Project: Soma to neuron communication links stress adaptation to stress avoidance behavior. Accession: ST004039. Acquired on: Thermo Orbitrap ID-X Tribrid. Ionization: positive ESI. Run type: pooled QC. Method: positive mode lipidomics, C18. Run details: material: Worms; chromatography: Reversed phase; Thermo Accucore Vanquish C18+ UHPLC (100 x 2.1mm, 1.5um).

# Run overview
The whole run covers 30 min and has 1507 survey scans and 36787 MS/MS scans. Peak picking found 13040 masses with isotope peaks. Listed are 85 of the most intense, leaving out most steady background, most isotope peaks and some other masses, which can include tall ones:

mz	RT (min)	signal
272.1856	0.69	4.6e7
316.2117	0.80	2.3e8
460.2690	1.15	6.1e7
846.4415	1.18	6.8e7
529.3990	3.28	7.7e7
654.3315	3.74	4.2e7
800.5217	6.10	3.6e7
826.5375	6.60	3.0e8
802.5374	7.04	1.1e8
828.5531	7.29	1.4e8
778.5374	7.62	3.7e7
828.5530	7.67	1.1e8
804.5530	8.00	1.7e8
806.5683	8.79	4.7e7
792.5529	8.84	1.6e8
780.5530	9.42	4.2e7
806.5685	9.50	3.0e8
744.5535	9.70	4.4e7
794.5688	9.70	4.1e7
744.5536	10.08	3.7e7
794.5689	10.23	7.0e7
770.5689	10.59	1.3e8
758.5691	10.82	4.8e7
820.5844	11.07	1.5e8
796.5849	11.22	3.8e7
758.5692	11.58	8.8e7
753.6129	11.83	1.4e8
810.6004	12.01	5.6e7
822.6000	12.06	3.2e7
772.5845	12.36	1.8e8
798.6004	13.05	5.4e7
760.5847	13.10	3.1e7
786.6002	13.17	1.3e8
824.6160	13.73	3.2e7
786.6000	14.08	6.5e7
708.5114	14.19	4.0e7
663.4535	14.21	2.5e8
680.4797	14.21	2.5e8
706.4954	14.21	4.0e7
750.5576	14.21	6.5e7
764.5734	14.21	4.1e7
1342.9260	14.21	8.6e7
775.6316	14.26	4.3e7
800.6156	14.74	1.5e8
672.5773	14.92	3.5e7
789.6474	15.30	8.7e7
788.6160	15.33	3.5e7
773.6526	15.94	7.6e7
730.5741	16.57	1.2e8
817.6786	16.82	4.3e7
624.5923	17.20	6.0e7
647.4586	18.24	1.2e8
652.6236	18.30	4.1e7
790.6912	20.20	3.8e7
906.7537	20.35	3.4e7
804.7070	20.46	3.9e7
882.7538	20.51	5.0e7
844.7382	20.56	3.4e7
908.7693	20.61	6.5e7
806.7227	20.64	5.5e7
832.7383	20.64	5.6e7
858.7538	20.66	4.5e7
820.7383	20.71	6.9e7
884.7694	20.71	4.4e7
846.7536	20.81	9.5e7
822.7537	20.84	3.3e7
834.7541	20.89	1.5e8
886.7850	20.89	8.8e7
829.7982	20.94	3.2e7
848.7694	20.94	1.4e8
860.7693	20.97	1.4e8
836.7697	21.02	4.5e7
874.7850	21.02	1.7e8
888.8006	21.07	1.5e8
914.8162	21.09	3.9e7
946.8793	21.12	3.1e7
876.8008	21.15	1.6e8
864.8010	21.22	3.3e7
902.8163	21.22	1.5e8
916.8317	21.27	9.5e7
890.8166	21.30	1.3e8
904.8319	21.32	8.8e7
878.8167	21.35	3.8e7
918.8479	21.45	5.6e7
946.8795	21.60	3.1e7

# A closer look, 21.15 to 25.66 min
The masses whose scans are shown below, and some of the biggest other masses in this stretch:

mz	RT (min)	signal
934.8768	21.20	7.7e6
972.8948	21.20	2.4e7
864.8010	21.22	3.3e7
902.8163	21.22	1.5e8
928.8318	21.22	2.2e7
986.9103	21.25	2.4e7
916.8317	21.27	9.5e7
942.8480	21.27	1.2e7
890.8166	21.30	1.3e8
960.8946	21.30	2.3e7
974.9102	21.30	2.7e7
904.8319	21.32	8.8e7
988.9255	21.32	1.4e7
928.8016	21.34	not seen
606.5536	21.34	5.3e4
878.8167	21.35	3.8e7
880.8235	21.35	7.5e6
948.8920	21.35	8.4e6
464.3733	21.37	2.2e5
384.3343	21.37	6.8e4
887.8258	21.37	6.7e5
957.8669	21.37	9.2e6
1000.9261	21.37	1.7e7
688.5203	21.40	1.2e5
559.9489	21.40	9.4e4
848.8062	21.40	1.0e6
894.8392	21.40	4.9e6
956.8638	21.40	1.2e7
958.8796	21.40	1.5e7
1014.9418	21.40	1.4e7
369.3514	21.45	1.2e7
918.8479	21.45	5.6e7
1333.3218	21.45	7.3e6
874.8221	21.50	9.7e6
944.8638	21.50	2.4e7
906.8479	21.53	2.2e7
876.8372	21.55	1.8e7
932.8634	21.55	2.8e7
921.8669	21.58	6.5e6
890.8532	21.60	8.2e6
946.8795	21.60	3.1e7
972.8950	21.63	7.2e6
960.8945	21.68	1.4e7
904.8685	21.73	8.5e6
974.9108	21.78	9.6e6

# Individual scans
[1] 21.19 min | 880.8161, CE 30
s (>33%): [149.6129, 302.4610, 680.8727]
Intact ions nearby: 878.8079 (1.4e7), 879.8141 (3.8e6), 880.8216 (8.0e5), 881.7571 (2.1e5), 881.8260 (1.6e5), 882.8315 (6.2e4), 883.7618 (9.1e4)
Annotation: Ion formula probably C55H108NO6+. The selected precursor is its M+2 isotope peak.

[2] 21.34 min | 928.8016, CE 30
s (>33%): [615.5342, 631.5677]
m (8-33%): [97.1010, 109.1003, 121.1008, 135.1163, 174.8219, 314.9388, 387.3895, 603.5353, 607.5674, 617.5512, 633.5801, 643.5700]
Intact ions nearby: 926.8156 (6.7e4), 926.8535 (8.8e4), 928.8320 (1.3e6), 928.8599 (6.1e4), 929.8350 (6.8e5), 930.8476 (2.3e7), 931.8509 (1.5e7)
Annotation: Small ions: 135.1163 C10H15+, 121.1008 C9H13+, 97.1010 C7H13+.

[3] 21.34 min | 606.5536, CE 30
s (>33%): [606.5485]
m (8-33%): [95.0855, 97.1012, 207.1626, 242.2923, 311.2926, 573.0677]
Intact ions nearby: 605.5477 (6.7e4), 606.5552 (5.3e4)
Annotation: Ion formula probably C39H73O4+. The selected precursor is its M+1 isotope peak.

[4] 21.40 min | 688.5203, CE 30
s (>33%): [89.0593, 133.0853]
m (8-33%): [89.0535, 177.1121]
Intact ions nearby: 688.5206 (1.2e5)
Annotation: Tentatively CCCCCCCCCCCCOCCOCCOCCOCCOCCOCCOCCOCCOCCOCCOCCO or a related isomer (C34H70O12, [M+NH4]+).
Peak assignments: 177.1121 C8H17O4+; 133.0853 C6H13O3+; 89.0593 C4H9O2+

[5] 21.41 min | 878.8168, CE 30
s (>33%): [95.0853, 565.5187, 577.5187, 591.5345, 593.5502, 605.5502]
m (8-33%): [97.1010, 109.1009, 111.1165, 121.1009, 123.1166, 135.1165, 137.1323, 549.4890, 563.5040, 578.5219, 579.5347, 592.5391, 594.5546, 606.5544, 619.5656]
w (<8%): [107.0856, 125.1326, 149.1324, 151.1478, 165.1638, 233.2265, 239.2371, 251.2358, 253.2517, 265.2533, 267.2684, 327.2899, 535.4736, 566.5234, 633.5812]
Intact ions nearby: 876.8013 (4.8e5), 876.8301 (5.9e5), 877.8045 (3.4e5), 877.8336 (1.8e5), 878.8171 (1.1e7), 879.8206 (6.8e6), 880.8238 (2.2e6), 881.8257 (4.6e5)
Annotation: Lipid: TG 52:1 (C55H104O6, [M+NH4]+).
Peak assignments: 633.5812 C41H77O4+; 619.5656 C40H75O4+; 605.5502 C39H73O4+; 593.5502 C38H73O4+; 591.5345 C38H71O4+; 579.5347 C37H71O4+; 577.5187 C37H69O4+; 565.5187 C36H69O4+; 267.2684 C18H35O+; 253.2517 C17H33O+; 251.2358 C17H31O+; 239.2371 C16H31O+; 233.2265 C17H29+; 151.1478 C11H19+; 149.1324 C11H17+; 137.1323 C10H17+; 135.1165 C10H15+; 123.1166 C9H15+; 121.1009 C9H13+; 111.1165 C8H15+; 109.1009 C8H13+; 97.1010 C7H13+; 95.0853 C7H11+

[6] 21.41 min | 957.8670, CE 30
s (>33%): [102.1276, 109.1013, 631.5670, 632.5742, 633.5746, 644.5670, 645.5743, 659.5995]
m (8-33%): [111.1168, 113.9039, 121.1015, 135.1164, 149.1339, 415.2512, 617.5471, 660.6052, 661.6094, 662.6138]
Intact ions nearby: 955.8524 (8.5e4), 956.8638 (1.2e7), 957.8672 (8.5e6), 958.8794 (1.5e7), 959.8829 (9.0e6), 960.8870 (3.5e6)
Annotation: Ion formula C61H114NO6+; adduct and structure open. The selected precursor is its M+1 isotope peak.

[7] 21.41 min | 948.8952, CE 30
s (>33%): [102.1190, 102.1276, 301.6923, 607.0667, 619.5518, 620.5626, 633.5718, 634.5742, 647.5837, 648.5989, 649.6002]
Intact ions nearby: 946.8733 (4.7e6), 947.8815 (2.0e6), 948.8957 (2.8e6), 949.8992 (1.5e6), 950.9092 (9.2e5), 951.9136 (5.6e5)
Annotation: Ion formula C60H118NO6+; adduct and structure open.
Peak assignments: 647.5837 C41H77NO4+•; 634.5742 C40H76NO4+; 619.5518 C39H73NO4+•

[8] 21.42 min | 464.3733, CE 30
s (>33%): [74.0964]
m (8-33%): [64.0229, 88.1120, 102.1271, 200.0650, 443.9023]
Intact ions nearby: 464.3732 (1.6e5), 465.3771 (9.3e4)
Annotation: Ion formula C28H50NO4+; adduct and structure open.
Peak assignments: 102.1271 C6H16N+; 88.1120 C5H14N+; 74.0964 C4H12N+

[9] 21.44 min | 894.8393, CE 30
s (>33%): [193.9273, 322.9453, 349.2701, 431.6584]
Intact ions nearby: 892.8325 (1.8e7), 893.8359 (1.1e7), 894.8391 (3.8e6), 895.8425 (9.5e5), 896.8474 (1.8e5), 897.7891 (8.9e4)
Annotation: Ion formula C56H110NO6+; adduct and structure open. The selected precursor is its M+2 isotope peak.

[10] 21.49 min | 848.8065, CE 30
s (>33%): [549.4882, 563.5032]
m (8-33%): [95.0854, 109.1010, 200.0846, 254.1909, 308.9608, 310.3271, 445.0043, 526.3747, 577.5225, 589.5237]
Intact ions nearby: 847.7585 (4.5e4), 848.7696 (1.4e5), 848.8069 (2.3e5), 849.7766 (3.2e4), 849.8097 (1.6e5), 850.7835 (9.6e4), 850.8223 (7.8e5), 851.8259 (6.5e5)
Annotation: Likely formula C54H102O5 ([M+NH4]+, ion C54H106NO5+).
Peak assignments: 563.5032 C36H67O4+; 549.4882 C35H65O4+; 109.1010 C8H13+; 95.0854 C7H11+

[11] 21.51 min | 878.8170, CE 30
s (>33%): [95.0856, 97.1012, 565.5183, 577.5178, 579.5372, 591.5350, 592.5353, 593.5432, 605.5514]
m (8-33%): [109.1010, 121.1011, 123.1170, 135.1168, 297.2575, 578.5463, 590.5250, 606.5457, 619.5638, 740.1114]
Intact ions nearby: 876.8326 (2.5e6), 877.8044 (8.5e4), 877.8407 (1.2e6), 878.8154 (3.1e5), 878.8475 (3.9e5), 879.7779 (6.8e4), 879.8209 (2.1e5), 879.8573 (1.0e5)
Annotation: Likely formula C55H104O6 ([M+NH4]+, ion C55H108NO6+).
Peak assignments: 619.5638 C40H75O4+; 606.5457 C38H72NO4+; 591.5350 C38H71O4+; 590.5250 C38H70O4+•; 577.5178 C37H69O4+; 565.5183 C36H69O4+; 297.2575 C22H33+; 135.1168 C10H15+; 123.1170 C9H15+; 121.1011 C9H13+; 109.1010 C8H13+; 97.1012 C7H13+; 95.0856 C7H11+

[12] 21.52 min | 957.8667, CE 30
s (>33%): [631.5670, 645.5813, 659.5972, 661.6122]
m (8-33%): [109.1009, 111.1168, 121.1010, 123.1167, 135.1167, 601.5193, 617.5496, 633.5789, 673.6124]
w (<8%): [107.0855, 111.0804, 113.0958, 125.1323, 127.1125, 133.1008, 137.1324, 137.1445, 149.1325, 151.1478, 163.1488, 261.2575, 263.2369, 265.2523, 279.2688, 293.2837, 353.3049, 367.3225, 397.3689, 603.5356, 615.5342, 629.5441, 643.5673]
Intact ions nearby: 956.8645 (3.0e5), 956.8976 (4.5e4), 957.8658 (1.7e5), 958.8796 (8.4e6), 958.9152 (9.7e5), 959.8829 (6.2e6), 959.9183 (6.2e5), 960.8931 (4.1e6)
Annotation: Ion formula probably C61H114NO6+.

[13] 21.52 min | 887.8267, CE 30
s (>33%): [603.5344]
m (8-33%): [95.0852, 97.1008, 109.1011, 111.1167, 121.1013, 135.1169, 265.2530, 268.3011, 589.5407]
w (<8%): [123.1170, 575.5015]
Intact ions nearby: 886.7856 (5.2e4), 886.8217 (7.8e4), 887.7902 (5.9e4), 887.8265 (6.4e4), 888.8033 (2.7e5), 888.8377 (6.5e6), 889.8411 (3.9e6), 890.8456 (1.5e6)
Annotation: Ion formula probably C57H108NO5+. The selected precursor is its M+1 isotope peak.

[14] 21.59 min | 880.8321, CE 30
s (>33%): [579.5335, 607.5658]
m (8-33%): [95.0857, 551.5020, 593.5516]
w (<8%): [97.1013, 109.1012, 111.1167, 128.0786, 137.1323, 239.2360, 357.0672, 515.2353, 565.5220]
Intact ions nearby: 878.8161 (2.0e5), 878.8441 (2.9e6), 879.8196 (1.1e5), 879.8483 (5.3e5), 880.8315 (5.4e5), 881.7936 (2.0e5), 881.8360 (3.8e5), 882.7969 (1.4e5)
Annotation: Lipid: TG 52:0 (C55H106O6, [M+NH4]+).
Peak assignments: 607.5658 C39H75O4+; 579.5335 C37H71O4+; 551.5020 C35H67O4+; 239.2360 C16H31O+; 137.1323 C10H17+; 111.1167 C8H15+; 109.1012 C8H13+; 97.1013 C7H13+; 95.0857 C7H11+

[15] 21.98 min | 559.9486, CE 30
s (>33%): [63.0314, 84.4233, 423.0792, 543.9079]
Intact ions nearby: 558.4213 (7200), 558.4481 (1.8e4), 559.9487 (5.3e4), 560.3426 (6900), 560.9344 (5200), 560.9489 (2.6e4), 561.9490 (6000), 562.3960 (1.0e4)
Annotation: Reads as inorganic or metal-containing ion. This scan alone may not settle the call.

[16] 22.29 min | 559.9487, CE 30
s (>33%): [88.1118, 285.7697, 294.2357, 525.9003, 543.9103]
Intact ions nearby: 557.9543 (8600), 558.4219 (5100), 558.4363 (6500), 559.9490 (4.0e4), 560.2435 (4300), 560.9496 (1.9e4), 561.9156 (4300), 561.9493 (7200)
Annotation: Reads as inorganic or metal-containing ion.

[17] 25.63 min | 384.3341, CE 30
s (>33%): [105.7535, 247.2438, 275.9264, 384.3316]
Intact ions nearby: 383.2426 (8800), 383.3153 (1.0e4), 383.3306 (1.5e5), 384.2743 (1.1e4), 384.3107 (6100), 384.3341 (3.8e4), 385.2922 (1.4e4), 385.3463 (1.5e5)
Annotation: Ion formula probably C27H43O+. The selected precursor is its M+1 isotope peak.

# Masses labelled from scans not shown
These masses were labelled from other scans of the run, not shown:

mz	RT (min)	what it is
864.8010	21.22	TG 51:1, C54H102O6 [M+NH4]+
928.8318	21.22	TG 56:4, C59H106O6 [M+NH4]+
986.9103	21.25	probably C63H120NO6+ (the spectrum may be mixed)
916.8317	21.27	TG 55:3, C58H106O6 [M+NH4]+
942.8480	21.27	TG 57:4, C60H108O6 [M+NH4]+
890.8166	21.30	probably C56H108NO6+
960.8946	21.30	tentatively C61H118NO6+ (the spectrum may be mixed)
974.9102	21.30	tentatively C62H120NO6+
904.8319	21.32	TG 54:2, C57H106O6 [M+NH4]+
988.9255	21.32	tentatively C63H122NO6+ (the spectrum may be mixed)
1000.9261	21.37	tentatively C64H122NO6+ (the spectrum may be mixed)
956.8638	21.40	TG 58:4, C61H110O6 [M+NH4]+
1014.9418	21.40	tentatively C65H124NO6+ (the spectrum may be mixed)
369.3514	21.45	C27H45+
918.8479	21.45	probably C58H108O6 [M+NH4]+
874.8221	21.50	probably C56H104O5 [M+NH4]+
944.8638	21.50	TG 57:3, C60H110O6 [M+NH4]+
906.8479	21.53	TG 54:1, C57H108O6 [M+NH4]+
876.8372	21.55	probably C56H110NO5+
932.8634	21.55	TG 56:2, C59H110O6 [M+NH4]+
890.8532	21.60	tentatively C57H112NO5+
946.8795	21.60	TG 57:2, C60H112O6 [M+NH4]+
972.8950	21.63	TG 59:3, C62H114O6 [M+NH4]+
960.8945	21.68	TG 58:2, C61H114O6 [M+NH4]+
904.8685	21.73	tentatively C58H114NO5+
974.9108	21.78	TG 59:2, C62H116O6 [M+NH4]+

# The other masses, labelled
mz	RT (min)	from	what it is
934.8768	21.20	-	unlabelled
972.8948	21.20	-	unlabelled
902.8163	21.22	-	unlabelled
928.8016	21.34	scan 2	unlabelled
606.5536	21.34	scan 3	perhaps an isotope peak of C39H73O4+
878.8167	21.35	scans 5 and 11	TG 52:1, C55H104O6 [M+NH4]+
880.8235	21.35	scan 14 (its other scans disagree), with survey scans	probably an isotope peak of 878.8167, and not the ion that its scan alone suggests
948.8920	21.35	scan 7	C60H118NO6+
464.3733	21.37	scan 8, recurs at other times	C28H50NO4+ (perhaps background, or a peak's tail)
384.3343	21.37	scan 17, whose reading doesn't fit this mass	unlabelled
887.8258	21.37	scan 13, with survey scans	probably an isotope peak of 886.8223
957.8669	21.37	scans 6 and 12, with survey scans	probably an isotope peak of 956.8638
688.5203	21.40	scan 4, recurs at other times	tentatively CCCCCCCCCCCCOCCOCCOCCOCCOCCOCCOCCOCCOCCOCCOCCO or an isomer, C34H70O12 [M+NH4]+, usually a lab contaminant (perhaps background, or a peak's tail)
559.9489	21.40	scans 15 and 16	probably an inorganic or metal-containing ion
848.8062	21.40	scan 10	probably C54H102O5 [M+NH4]+
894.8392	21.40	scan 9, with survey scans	probably an isotope peak of 892.8322
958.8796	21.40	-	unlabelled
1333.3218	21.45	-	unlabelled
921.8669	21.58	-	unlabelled